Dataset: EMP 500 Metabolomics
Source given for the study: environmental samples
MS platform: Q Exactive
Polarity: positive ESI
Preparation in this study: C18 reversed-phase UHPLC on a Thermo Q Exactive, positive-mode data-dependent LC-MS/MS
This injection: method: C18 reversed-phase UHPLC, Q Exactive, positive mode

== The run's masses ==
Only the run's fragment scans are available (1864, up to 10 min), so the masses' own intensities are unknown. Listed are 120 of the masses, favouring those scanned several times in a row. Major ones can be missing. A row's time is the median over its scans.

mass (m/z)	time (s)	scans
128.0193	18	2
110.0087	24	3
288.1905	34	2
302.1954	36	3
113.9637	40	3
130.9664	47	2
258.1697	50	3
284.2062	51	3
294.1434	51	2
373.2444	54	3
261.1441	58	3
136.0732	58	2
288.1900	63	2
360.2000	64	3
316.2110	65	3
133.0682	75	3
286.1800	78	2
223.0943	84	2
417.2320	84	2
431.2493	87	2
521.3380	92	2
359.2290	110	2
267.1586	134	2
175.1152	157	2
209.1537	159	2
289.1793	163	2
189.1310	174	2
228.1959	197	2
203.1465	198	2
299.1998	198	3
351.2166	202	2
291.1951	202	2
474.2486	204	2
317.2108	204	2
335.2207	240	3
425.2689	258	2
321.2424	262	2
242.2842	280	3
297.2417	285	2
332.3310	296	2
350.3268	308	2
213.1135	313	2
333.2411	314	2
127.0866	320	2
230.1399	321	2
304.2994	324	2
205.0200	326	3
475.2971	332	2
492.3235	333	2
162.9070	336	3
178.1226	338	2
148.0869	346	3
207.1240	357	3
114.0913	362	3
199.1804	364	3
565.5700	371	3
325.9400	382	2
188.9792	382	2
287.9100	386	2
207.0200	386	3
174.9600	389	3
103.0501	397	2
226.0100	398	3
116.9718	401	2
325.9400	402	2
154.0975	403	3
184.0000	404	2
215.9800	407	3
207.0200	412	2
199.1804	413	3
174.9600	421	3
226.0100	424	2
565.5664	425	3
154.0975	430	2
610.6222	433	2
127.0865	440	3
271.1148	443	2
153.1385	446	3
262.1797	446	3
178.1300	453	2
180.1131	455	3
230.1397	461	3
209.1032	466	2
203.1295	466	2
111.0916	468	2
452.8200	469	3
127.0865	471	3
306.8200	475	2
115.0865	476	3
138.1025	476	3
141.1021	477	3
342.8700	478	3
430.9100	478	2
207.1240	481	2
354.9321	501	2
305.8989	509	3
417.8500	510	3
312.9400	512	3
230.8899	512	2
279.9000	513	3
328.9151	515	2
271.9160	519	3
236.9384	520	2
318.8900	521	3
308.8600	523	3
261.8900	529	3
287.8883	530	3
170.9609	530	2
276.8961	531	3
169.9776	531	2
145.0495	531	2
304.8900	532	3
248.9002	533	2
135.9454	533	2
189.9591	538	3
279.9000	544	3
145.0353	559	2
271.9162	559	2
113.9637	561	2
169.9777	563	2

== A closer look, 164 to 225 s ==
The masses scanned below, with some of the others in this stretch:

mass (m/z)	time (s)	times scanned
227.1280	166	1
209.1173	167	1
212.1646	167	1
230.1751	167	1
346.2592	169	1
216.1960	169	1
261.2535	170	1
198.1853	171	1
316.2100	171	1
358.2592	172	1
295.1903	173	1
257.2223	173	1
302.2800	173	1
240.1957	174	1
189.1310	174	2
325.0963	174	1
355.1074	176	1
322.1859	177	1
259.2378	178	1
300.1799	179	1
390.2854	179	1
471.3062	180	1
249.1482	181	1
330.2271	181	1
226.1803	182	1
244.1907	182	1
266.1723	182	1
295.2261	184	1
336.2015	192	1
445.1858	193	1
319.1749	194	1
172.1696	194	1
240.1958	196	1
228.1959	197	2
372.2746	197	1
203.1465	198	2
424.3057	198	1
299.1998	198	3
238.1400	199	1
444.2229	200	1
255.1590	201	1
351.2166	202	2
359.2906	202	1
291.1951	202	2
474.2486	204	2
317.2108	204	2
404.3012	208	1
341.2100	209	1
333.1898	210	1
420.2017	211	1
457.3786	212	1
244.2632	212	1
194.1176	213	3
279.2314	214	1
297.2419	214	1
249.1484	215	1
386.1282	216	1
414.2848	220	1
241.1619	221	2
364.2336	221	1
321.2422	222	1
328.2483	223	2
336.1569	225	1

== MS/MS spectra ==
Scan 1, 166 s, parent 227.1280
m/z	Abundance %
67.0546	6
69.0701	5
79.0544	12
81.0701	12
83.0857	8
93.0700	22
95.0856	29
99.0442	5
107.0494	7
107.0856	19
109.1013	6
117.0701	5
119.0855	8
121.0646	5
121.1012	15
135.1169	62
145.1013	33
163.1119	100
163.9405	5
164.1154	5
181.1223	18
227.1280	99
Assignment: Ion formula C12H19O4+; adduct and structure open. (p = 1.00).
Peaks:
67.0546 = C5H7+
69.0701 = C5H9+
79.0544 = C6H7+
81.0701 = C6H9+
83.0857 = C6H11+
93.0700 = C7H9+
95.0856 = C7H11+
99.0442 = C5H7O2+
107.0494 = C7H7O+
107.0856 = C8H11+
109.1013 = C8H13+
117.0701 = C9H9+
119.0855 = C9H11+
121.0646 = C8H9O+
121.1012 = C9H13+
135.1169 = C10H15+ (loss of C2H4O4)
145.1013 = C11H13+
163.1119 = C11H15O+ (loss of CH2O2 + H2O)
181.1223 = C11H17O2+ (loss of CH2O2)
227.1280 = C12H19O4+ (precursor)

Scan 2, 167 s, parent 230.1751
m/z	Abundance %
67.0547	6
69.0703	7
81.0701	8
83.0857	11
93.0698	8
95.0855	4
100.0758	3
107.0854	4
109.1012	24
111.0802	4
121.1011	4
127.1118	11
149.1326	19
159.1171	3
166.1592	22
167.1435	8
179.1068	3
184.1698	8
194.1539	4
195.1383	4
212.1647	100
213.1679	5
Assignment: Ion formula C12H24NO3+; adduct and structure open. (p = 1.00).
Peaks:
67.0547 = C5H7+
69.0703 = C5H9+
81.0701 = C6H9+
83.0857 = C6H11+
93.0698 = C7H9+
107.0854 = C8H11+
109.1012 = C8H13+
111.0802 = C7H11O+
127.1118 = C8H15O+
149.1326 = C11H17+
166.1592 = C11H20N+ (loss of CH2O2 + H2O)
167.1435 = C11H19O+ (loss of CH5NO2)
184.1698 = C11H22NO+ (loss of CH2O2)
194.1539 = C12H20NO+ (loss of 2 H2O)
212.1647 = C12H22NO2+ (loss of H2O)

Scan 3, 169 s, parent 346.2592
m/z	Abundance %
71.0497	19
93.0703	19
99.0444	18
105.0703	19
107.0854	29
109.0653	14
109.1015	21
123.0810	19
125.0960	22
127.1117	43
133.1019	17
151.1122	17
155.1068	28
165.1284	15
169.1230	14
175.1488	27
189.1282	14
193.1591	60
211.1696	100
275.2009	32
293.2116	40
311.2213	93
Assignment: Likely formula C18H32O5 ([M+NH4]+, ion C18H36NO5+). (p = 0.91).
Peaks:
71.0497 = C4H7O+
93.0703 = C7H9+
99.0444 = C5H7O2+
105.0703 = C8H9+
107.0854 = C8H11+
109.0653 = C7H9O+
109.1015 = C8H13+
123.0810 = C8H11O+
125.0960 = C8H13O+
127.1117 = C8H15O+
133.1019 = C10H13+
151.1122 = C10H15O+
155.1068 = C9H15O2+
165.1284 = C11H17O+
169.1230 = C10H17O2+
175.1488 = C13H19+
189.1282 = C13H17O+
211.1696 = C13H23O2+
275.2009 = C18H27O2+
293.2116 = C18H29O3+ (loss of 2 H2O + NH3)
311.2213 = C18H31O4+ (loss of H2O + NH3)

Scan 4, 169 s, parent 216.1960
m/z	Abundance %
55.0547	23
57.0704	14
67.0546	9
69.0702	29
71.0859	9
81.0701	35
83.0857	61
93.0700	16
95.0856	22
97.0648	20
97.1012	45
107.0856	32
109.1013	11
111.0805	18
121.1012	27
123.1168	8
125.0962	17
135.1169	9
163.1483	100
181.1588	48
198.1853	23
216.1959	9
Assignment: Ion formula C12H26NO2+; adduct and structure open. (p = 1.00). Class: Fatty Acyls.
Peaks:
55.0547 = C4H7+
57.0704 = C4H9+
67.0546 = C5H7+
69.0702 = C5H9+
71.0859 = C5H11+
81.0701 = C6H9+
83.0857 = C6H11+
93.0700 = C7H9+
95.0856 = C7H11+
97.0648 = C6H9O+
97.1012 = C7H13+
107.0856 = C8H11+
109.1013 = C8H13+
111.0805 = C7H11O+
121.1012 = C9H13+
123.1168 = C9H15+
135.1169 = C10H15+
163.1483 = C12H19+ (loss of 2 H2O + NH3)
181.1588 = C12H21O+ (loss of H2O + NH3)
198.1853 = C12H24NO+ (loss of H2O)
216.1959 = C12H26NO2+ (precursor)

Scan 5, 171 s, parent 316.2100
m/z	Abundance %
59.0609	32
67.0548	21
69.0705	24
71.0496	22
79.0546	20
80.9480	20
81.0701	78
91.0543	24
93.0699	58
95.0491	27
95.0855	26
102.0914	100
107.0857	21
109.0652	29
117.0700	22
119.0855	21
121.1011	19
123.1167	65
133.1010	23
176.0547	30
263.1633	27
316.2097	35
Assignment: Best ion formula, uncertain: C16H30NO5+. This scan alone may not settle the call. (p = 0.87).
Peaks:
67.0548 = C5H7+
69.0705 = C5H9+
71.0496 = C4H7O+
79.0546 = C6H7+
81.0701 = C6H9+
91.0543 = C7H7+
93.0699 = C7H9+
95.0491 = C6H7O+
95.0855 = C7H11+
107.0857 = C8H11+
109.0652 = C7H9O+
117.0700 = C9H9+
119.0855 = C9H11+
121.1011 = C9H13+
123.1167 = C9H15+
133.1010 = C10H13+
176.0547 = C6H10NO5+
263.1633 = C16H23O3+ (loss of 2 H2O + NH3)
316.2097 = C16H30NO5+ (precursor)

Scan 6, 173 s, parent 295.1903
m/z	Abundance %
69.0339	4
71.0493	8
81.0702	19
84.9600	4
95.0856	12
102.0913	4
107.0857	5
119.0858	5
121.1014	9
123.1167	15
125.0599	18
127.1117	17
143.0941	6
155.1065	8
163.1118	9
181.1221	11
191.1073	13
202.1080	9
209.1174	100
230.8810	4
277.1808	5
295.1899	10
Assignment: Ion formula C17H27O4+; adduct and structure open. (p = 0.99).
Peaks:
69.0339 = C4H5O+
71.0493 = C4H7O+
81.0702 = C6H9+
95.0856 = C7H11+
107.0857 = C8H11+
119.0858 = C9H11+
121.1014 = C9H13+
123.1167 = C9H15+
125.0599 = C7H9O2+
127.1117 = C8H15O+
155.1065 = C9H15O2+
163.1118 = C11H15O+
181.1221 = C11H17O2+
191.1073 = C12H15O2+
209.1174 = C12H17O3+ (loss of C5H10O)
277.1808 = C17H25O3+ (loss of H2O)
295.1899 = C17H27O4+ (precursor)

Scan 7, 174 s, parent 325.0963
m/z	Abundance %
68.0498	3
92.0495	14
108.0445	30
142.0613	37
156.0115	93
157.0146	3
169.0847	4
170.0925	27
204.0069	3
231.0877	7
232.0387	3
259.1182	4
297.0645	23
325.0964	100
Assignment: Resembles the [M+H]+ spectrum of sulfacytine (CCn1ccc(NS(=O)(=O)c2ccc(N)cc2)nc1=O, m/z 295.0859); the precursor differs by +CH2O. That gives C13H16N4O4S ([M+H]+). The link is tentative.
Peaks:
68.0498 = C4H6N+
92.0495 = C6H6N+
108.0445 = C6H6NO+
142.0613 = C5H8N3O2+
156.0115 = C6H6NO2S+
170.0925 = C7H12N3O2+
325.0964 = C13H17N4O4S+ (precursor)

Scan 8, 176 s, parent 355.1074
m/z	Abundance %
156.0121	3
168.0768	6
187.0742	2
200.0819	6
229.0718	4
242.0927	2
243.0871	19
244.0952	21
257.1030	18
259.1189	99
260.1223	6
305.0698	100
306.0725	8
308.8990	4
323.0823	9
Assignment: Likely formula C14H18N4O5S ([M+H]+, ion C14H19N4O5S+). (p = 0.97).
Peaks:
168.0768 = C7H10N3O2+
200.0819 = C11H10N3O+
229.0718 = C11H9N4O2+
243.0871 = C12H11N4O2+
244.0952 = C12H12N4O2+•
257.1030 = C13H13N4O2+
259.1189 = C13H15N4O2+ (loss of CH4O3S)
305.0698 = C13H13N4O3S+
323.0823 = C13H15N4O4S+ (loss of CH4O)

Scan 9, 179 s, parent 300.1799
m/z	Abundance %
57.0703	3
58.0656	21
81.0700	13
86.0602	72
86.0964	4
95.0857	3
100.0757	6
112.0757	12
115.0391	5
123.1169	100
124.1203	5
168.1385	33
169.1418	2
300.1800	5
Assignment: Ion formula C15H26NO5+; adduct and structure open. (p = 1.00).
Peaks:
58.0656 = C3H8N+
81.0700 = C6H9+
86.0602 = C4H8NO+
100.0757 = C5H10NO+
112.0757 = C6H10NO+
115.0391 = C5H7O3+
123.1169 = C9H15+
168.1385 = C10H18NO+
300.1800 = C15H26NO5+ (precursor)

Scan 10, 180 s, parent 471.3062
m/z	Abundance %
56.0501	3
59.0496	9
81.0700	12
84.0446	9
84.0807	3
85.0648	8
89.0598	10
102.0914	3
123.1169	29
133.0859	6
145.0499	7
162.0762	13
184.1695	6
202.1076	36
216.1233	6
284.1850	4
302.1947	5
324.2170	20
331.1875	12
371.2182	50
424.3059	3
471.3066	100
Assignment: Best ion formula, uncertain: C24H43N2O7+. (p = 0.78).
Peaks:
56.0501 = C3H6N+
59.0496 = C3H7O+
81.0700 = C6H9+
84.0446 = C4H6NO+
84.0807 = C5H10N+
85.0648 = C5H9O+
102.0914 = C5H12NO+
123.1169 = C9H15+
145.0499 = C6H9O4+
162.0762 = C6H12NO4+
184.1695 = C11H22NO+
202.1076 = C9H16NO4+
216.1233 = C10H18NO4+
284.1850 = C15H26NO4+
324.2170 = C18H30NO4+
331.1875 = C15H27N2O6+
371.2182 = C18H31N2O6+
471.3066 = C24H43N2O7+ (precursor)

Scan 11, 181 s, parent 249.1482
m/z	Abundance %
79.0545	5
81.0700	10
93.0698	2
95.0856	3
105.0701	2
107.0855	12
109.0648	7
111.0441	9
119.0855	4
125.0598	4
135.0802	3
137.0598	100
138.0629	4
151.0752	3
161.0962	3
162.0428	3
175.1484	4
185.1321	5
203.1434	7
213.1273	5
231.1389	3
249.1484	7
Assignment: Ion formula C15H21O3+; adduct and structure open. (p = 1.00).
Peaks:
79.0545 = C6H7+
81.0700 = C6H9+
107.0855 = C8H11+
109.0648 = C7H9O+
111.0441 = C6H7O2+
119.0855 = C9H11+
137.0598 = C8H9O2+
185.1321 = C14H17+ (loss of CH2O2 + H2O)
203.1434 = C14H19O+ (loss of CH2O2)
213.1273 = C15H17O+ (loss of 2 H2O)
249.1484 = C15H21O3+ (precursor)

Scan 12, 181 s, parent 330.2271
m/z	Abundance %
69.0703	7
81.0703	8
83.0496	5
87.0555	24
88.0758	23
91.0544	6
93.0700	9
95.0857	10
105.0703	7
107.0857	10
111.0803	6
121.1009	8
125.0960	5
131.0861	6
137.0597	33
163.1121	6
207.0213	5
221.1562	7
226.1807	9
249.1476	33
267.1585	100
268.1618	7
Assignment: Ion formula C17H32NO5+; adduct and structure open. (p = 0.94).
Peaks:
69.0703 = C5H9+
81.0703 = C6H9+
83.0496 = C5H7O+
91.0544 = C7H7+
93.0700 = C7H9+
95.0857 = C7H11+
105.0703 = C8H9+
107.0857 = C8H11+
111.0803 = C7H11O+
121.1009 = C9H13+
125.0960 = C8H13O+
131.0861 = C10H11+
137.0597 = C8H9O2+
163.1121 = C11H15O+
226.1807 = C13H24NO2+
249.1476 = C15H21O3+
267.1585 = C15H23O4+

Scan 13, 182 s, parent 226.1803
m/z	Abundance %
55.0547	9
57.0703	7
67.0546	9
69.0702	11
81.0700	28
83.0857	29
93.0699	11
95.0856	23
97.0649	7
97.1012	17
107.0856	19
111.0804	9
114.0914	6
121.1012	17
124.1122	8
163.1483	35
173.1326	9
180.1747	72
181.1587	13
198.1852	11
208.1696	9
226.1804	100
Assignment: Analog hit: FA 13:1;O2 | [M+H-H2O]+ | delta -0.9840 | +HN -O. Ion formula C13H24NO2+. Reads as O replaced by NH (such as acid to amide). The formula is firmer than the structure.
Peaks:
55.0547 = C4H7+
57.0703 = C4H9+
67.0546 = C5H7+
69.0702 = C5H9+
81.0700 = C6H9+
83.0857 = C6H11+
93.0699 = C7H9+
95.0856 = C7H11+
97.0649 = C6H9O+
97.1012 = C7H13+
107.0856 = C8H11+
111.0804 = C7H11O+
114.0914 = C6H12NO+
121.1012 = C9H13+
124.1122 = C8H14N+
163.1483 = C12H19+ (loss of CH5NO2)
180.1747 = C12H22N+ (loss of CH2O2)
181.1587 = C12H21O+ (loss of CH3NO)
226.1804 = C13H24NO2+ (precursor)

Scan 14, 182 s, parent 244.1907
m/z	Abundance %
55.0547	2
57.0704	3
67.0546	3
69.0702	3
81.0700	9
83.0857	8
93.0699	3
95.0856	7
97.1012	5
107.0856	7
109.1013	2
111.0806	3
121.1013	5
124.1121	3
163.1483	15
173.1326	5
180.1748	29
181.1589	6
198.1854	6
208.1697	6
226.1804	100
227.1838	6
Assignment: Likely formula C13H25NO3 ([M+H]+, ion C13H26NO3+). (p = 0.99). Class: Fatty Acyls.
Structure candidates for C13H25NO3 [M+H]+, most likely first:
13-amino-13-oxotridecanoic acid, NC(=O)CCCCCCCCCCCC(=O)O (in silico), p=0.21
other, p=0.79
Peaks:
81.0700 = C6H9+
83.0857 = C6H11+
95.0856 = C7H11+
97.1012 = C7H13+
107.0856 = C8H11+
121.1013 = C9H13+
163.1483 = C12H19+
173.1326 = C13H17+
180.1748 = C12H22N+ (loss of CH2O2 + H2O)
181.1589 = C12H21O+ (loss of CH5NO2)
198.1854 = C12H24NO+ (loss of CH2O2)
208.1697 = C13H22NO+ (loss of 2 H2O)
226.1804 = C13H24NO2+ (loss of H2O)

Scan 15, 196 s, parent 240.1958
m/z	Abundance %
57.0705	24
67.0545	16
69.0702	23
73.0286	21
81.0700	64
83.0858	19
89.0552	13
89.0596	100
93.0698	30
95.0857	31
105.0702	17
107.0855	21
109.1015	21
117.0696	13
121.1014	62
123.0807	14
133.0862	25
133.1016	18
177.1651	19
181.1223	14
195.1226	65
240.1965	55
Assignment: Best ion formula, uncertain: C14H26NO2+. (p = 0.83).
Peaks:
57.0705 = C4H9+
67.0545 = C5H7+
69.0702 = C5H9+
73.0286 = C3H5O2+
81.0700 = C6H9+
83.0858 = C6H11+
93.0698 = C7H9+
95.0857 = C7H11+
105.0702 = C8H9+
107.0855 = C8H11+
109.1015 = C8H13+
117.0696 = C9H9+
121.1014 = C9H13+
123.0807 = C8H11O+
181.1223 = C11H17O2+ (loss of C3H9N)
240.1965 = C14H26NO2+ (precursor)

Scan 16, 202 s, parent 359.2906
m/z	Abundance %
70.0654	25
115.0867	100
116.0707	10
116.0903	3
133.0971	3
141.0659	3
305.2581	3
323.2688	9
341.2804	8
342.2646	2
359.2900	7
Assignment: [M+H]+ of C19H38N2O4; probably 3-hydroxytetradecanoyl ornithine, CCCCCCCCCCCC(O)CC(=O)NC(CCCN)C(=O)O or a near isomer. (p = 0.71). Class: Carboxylic acids and derivatives.
Peaks:
70.0654 = C4H8N+
115.0867 = C5H11N2O+
116.0707 = C5H10NO2+
323.2688 = C19H35N2O2+ (loss of 2 H2O)
341.2804 = C19H37N2O3+ (loss of H2O)
359.2900 = C19H39N2O4+ (precursor)

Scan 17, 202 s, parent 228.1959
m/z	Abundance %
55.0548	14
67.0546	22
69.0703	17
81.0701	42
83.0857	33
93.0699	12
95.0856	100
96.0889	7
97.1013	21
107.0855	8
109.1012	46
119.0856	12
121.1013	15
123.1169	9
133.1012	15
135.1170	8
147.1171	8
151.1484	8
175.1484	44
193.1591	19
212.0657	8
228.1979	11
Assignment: Ion formula C13H26NO2+; adduct and structure open. (p = 1.00). Class: Fatty Acyls.
Peaks:
55.0548 = C4H7+
67.0546 = C5H7+
69.0703 = C5H9+
81.0701 = C6H9+
83.0857 = C6H11+
93.0699 = C7H9+
95.0856 = C7H11+
97.1013 = C7H13+
107.0855 = C8H11+
109.1012 = C8H13+
119.0856 = C9H11+
121.1013 = C9H13+
123.1169 = C9H15+
133.1012 = C10H13+
135.1170 = C10H15+
147.1171 = C11H15+
151.1484 = C11H19+ (loss of C2H7NO2)
175.1484 = C13H19+ (loss of 2 H2O + NH3)
193.1591 = C13H21O+ (loss of H2O + NH3)
228.1979 = C13H26NO2+ (precursor)

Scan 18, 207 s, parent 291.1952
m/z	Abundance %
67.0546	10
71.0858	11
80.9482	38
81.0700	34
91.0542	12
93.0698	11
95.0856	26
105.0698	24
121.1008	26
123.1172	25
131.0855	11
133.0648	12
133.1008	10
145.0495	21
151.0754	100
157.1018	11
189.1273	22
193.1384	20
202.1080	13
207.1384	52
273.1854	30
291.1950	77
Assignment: Ion formula C18H27O3+; adduct and structure open. (p = 0.99).
Peaks:
67.0546 = C5H7+
71.0858 = C5H11+
81.0700 = C6H9+
91.0542 = C7H7+
93.0698 = C7H9+
95.0856 = C7H11+
105.0698 = C8H9+
121.1008 = C9H13+
123.1172 = C9H15+
131.0855 = C10H11+
133.0648 = C9H9O+
133.1008 = C10H13+
151.0754 = C9H11O2+
157.1018 = C12H13+
189.1273 = C13H17O+
207.1384 = C13H19O2+ (loss of C5H8O)
273.1854 = C18H25O2+ (loss of H2O)
291.1950 = C18H27O3+ (precursor)

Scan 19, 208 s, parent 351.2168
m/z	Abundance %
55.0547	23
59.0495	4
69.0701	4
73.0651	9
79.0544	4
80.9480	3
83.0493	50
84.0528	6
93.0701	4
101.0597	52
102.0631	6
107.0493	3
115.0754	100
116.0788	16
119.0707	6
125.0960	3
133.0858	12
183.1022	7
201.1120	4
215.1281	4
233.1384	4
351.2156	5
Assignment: Ion formula C20H31O5+; adduct and structure open. (p = 1.00).
Peaks:
55.0547 = C4H7+
59.0495 = C3H7O+
69.0701 = C5H9+
73.0651 = C4H9O+
83.0493 = C5H7O+
101.0597 = C5H9O2+
115.0754 = C6H11O2+
119.0707 = C5H11O3+
183.1022 = C10H15O3+
215.1281 = C11H19O4+
351.2156 = C20H31O5+ (precursor)

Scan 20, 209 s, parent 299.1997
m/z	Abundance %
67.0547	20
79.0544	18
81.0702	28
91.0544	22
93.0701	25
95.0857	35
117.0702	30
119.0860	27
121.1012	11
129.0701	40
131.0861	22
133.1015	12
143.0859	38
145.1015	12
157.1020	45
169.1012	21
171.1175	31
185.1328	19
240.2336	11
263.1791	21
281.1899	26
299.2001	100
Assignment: Ion formula C20H27O2+; adduct and structure open. (p = 1.00).
Peaks:
67.0547 = C5H7+
79.0544 = C6H7+
81.0702 = C6H9+
91.0544 = C7H7+
93.0701 = C7H9+
95.0857 = C7H11+
117.0702 = C9H9+
119.0860 = C9H11+
121.1012 = C9H13+
129.0701 = C10H9+
131.0861 = C10H11+
133.1015 = C10H13+
143.0859 = C11H11+
145.1015 = C11H13+
157.1020 = C12H13+
169.1012 = C13H13+
171.1175 = C13H15+
185.1328 = C14H17+
263.1791 = C20H23+ (loss of 2 H2O)
281.1899 = C20H25O+ (loss of H2O)
299.2001 = C20H27O2+ (precursor)

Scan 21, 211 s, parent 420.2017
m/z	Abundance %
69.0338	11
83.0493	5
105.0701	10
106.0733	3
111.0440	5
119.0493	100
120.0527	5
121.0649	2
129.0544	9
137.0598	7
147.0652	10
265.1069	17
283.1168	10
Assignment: Likely formula C22H26O7 ([M+NH4]+, ion C22H30NO7+). (p = 0.98). Class: Benzene and substituted derivatives.
Peaks:
69.0338 = C4H5O+
83.0493 = C5H7O+
105.0701 = C8H9+
111.0440 = C6H7O2+
119.0493 = C8H7O+
129.0544 = C6H9O3+
137.0598 = C8H9O2+
147.0652 = C6H11O4+
265.1069 = C14H17O5+
283.1168 = C14H19O6+

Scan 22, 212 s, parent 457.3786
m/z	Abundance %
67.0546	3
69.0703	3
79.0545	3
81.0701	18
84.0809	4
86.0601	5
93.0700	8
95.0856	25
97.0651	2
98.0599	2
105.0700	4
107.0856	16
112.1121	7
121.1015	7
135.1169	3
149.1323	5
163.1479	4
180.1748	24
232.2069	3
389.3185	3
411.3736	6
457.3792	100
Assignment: Likely formula C29H48N2O2 ([M+H]+, ion C29H49N2O2+). (p = 0.78).
Peaks:
67.0546 = C5H7+
69.0703 = C5H9+
79.0545 = C6H7+
81.0701 = C6H9+
84.0809 = C5H10N+
86.0601 = C4H8NO+
93.0700 = C7H9+
95.0856 = C7H11+
97.0651 = C6H9O+
98.0599 = C5H8NO+
105.0700 = C8H9+
107.0856 = C8H11+
112.1121 = C7H14N+
121.1015 = C9H13+
135.1169 = C10H15+
149.1323 = C11H17+
163.1479 = C12H19+
180.1748 = C12H22N+
232.2069 = C16H26N+
389.3185 = C24H41N2O2+ (loss of C5H8)
411.3736 = C28H47N2+ (loss of CH2O2)
457.3792 = C29H49N2O2+ (precursor)

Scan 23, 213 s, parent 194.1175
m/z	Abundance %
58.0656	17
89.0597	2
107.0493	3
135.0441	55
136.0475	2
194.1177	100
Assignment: Likely formula C11H16NO2 ([M]+, ion C11H16NO2+). (p = 0.88).
Structure candidates for C11H16NO2 [M]+, most likely first:
(4-carboxyphenyl)methyl-trimethylazanium, C[N+](C)(C)Cc1ccc(C(=O)O)cc1, p=0.57
(3-carboxyphenyl)methyl-trimethylazanium, C[N+](C)(C)Cc1cccc(C(=O)O)c1, p=0.06
other, p=0.37
Peaks:
58.0656 = C3H8N+
107.0493 = C7H7O+ (loss of C4H9NO)
135.0441 = C8H7O2+ (loss of C3H9N)
194.1177 = C11H16NO2+ (precursor)

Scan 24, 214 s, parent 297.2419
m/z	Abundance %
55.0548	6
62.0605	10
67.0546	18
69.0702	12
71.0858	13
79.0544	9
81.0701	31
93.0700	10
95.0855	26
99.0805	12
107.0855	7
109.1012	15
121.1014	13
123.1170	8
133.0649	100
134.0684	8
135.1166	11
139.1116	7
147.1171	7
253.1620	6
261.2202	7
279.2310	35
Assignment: Ion formula C18H33O3+; adduct and structure open. This scan alone may not settle the call. (p = 0.91).
Peaks:
55.0548 = C4H7+
67.0546 = C5H7+
69.0702 = C5H9+
71.0858 = C5H11+
79.0544 = C6H7+
81.0701 = C6H9+
93.0700 = C7H9+
95.0855 = C7H11+
99.0805 = C6H11O+
107.0855 = C8H11+
109.1012 = C8H13+
121.1014 = C9H13+
123.1170 = C9H15+
133.0649 = C9H9O+
135.1166 = C10H15+
139.1116 = C9H15O+
147.1171 = C11H15+
261.2202 = C18H29O+ (loss of 2 H2O)
279.2310 = C18H31O2+ (loss of H2O)

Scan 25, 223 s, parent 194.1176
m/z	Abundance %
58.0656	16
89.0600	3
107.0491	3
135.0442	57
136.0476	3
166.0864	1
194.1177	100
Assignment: Likely formula C11H16NO2 ([M]+, ion C11H16NO2+). (p = 0.88).
Structure candidates for C11H16NO2 [M]+, most likely first:
(4-carboxyphenyl)methyl-trimethylazanium, C[N+](C)(C)Cc1ccc(C(=O)O)cc1, p=0.57
(3-carboxyphenyl)methyl-trimethylazanium, C[N+](C)(C)Cc1cccc(C(=O)O)c1, p=0.06
other, p=0.37
Peaks:
58.0656 = C3H8N+
107.0491 = C7H7O+ (loss of C4H9NO)
135.0442 = C8H7O2+ (loss of C3H9N)
194.1177 = C11H16NO2+ (precursor)

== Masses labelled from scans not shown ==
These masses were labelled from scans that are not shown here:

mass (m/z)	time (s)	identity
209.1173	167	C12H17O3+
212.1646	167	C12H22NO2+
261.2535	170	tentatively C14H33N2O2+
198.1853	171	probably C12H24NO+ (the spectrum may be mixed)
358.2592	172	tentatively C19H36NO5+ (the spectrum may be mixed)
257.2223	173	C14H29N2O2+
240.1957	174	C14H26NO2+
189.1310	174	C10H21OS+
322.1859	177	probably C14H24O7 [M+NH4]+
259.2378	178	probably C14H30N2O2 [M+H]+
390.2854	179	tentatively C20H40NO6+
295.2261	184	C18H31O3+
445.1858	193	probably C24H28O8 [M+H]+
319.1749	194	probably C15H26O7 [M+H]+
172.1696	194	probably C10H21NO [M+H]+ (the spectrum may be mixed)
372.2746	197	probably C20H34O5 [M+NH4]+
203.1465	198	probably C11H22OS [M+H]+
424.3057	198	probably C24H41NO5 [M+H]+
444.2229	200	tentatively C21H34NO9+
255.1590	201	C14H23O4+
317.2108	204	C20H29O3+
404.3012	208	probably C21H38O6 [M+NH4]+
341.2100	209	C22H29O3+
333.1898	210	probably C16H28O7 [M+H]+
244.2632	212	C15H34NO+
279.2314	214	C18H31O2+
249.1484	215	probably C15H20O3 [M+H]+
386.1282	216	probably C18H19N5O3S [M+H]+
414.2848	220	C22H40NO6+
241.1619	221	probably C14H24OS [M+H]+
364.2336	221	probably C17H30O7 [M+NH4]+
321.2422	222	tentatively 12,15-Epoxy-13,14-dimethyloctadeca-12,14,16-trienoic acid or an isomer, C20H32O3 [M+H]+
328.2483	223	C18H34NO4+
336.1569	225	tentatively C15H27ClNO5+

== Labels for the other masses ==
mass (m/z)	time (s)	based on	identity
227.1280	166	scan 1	C12H19O4+
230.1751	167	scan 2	C12H24NO3+
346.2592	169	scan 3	probably C18H32O5 [M+NH4]+
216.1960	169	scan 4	C12H26NO2+
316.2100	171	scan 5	tentatively C16H30NO5+
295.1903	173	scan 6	C17H27O4+
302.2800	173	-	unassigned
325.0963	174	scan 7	probably C13H16N4O4S [M+H]+
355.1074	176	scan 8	probably C14H18N4O5S [M+H]+
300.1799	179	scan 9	C15H26NO5+
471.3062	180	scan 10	tentatively C24H43N2O7+
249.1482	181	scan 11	C15H21O3+
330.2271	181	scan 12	C17H32NO5+
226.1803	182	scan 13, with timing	probably [M+H-H2O]+ of the molecule that gives 244.1907 (C13H25NO3)
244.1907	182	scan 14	probably C13H25NO3 [M+H]+
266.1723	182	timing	probably [M+Na]+ of the molecule that gives 244.1907 (C13H25NO3)
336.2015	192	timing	probably [M+NH4]+ of the molecule that gives 319.1749 (C15H26O7)
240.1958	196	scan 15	tentatively C14H26NO2+
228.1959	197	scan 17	C13H26NO2+
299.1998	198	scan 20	C20H27O2+
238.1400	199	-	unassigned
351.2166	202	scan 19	C20H31O5+
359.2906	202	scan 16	likely 3-hydroxytetradecanoyl ornithine or an isomer, C19H38N2O4 [M+H]+
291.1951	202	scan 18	C18H27O3+
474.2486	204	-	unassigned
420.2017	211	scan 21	probably C22H26O7 [M+NH4]+
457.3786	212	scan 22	probably C29H48N2O2 [M+H]+
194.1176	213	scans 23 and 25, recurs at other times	probably C11H16NO2 [M]+ (perhaps background, or a peak's tail)
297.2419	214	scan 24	probably C18H33O3+

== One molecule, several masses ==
- At 182 s, 3 masses probably come from one molecule, C13H25NO3: 244.1907 [M+H]+, 266.1723 [M+Na]+ and 226.1803 [M+H-H2O]+.
- At 194 s, 2 masses probably come from one molecule, C15H26O7: 319.1749 [M+H]+ and 336.2015 [M+NH4]+.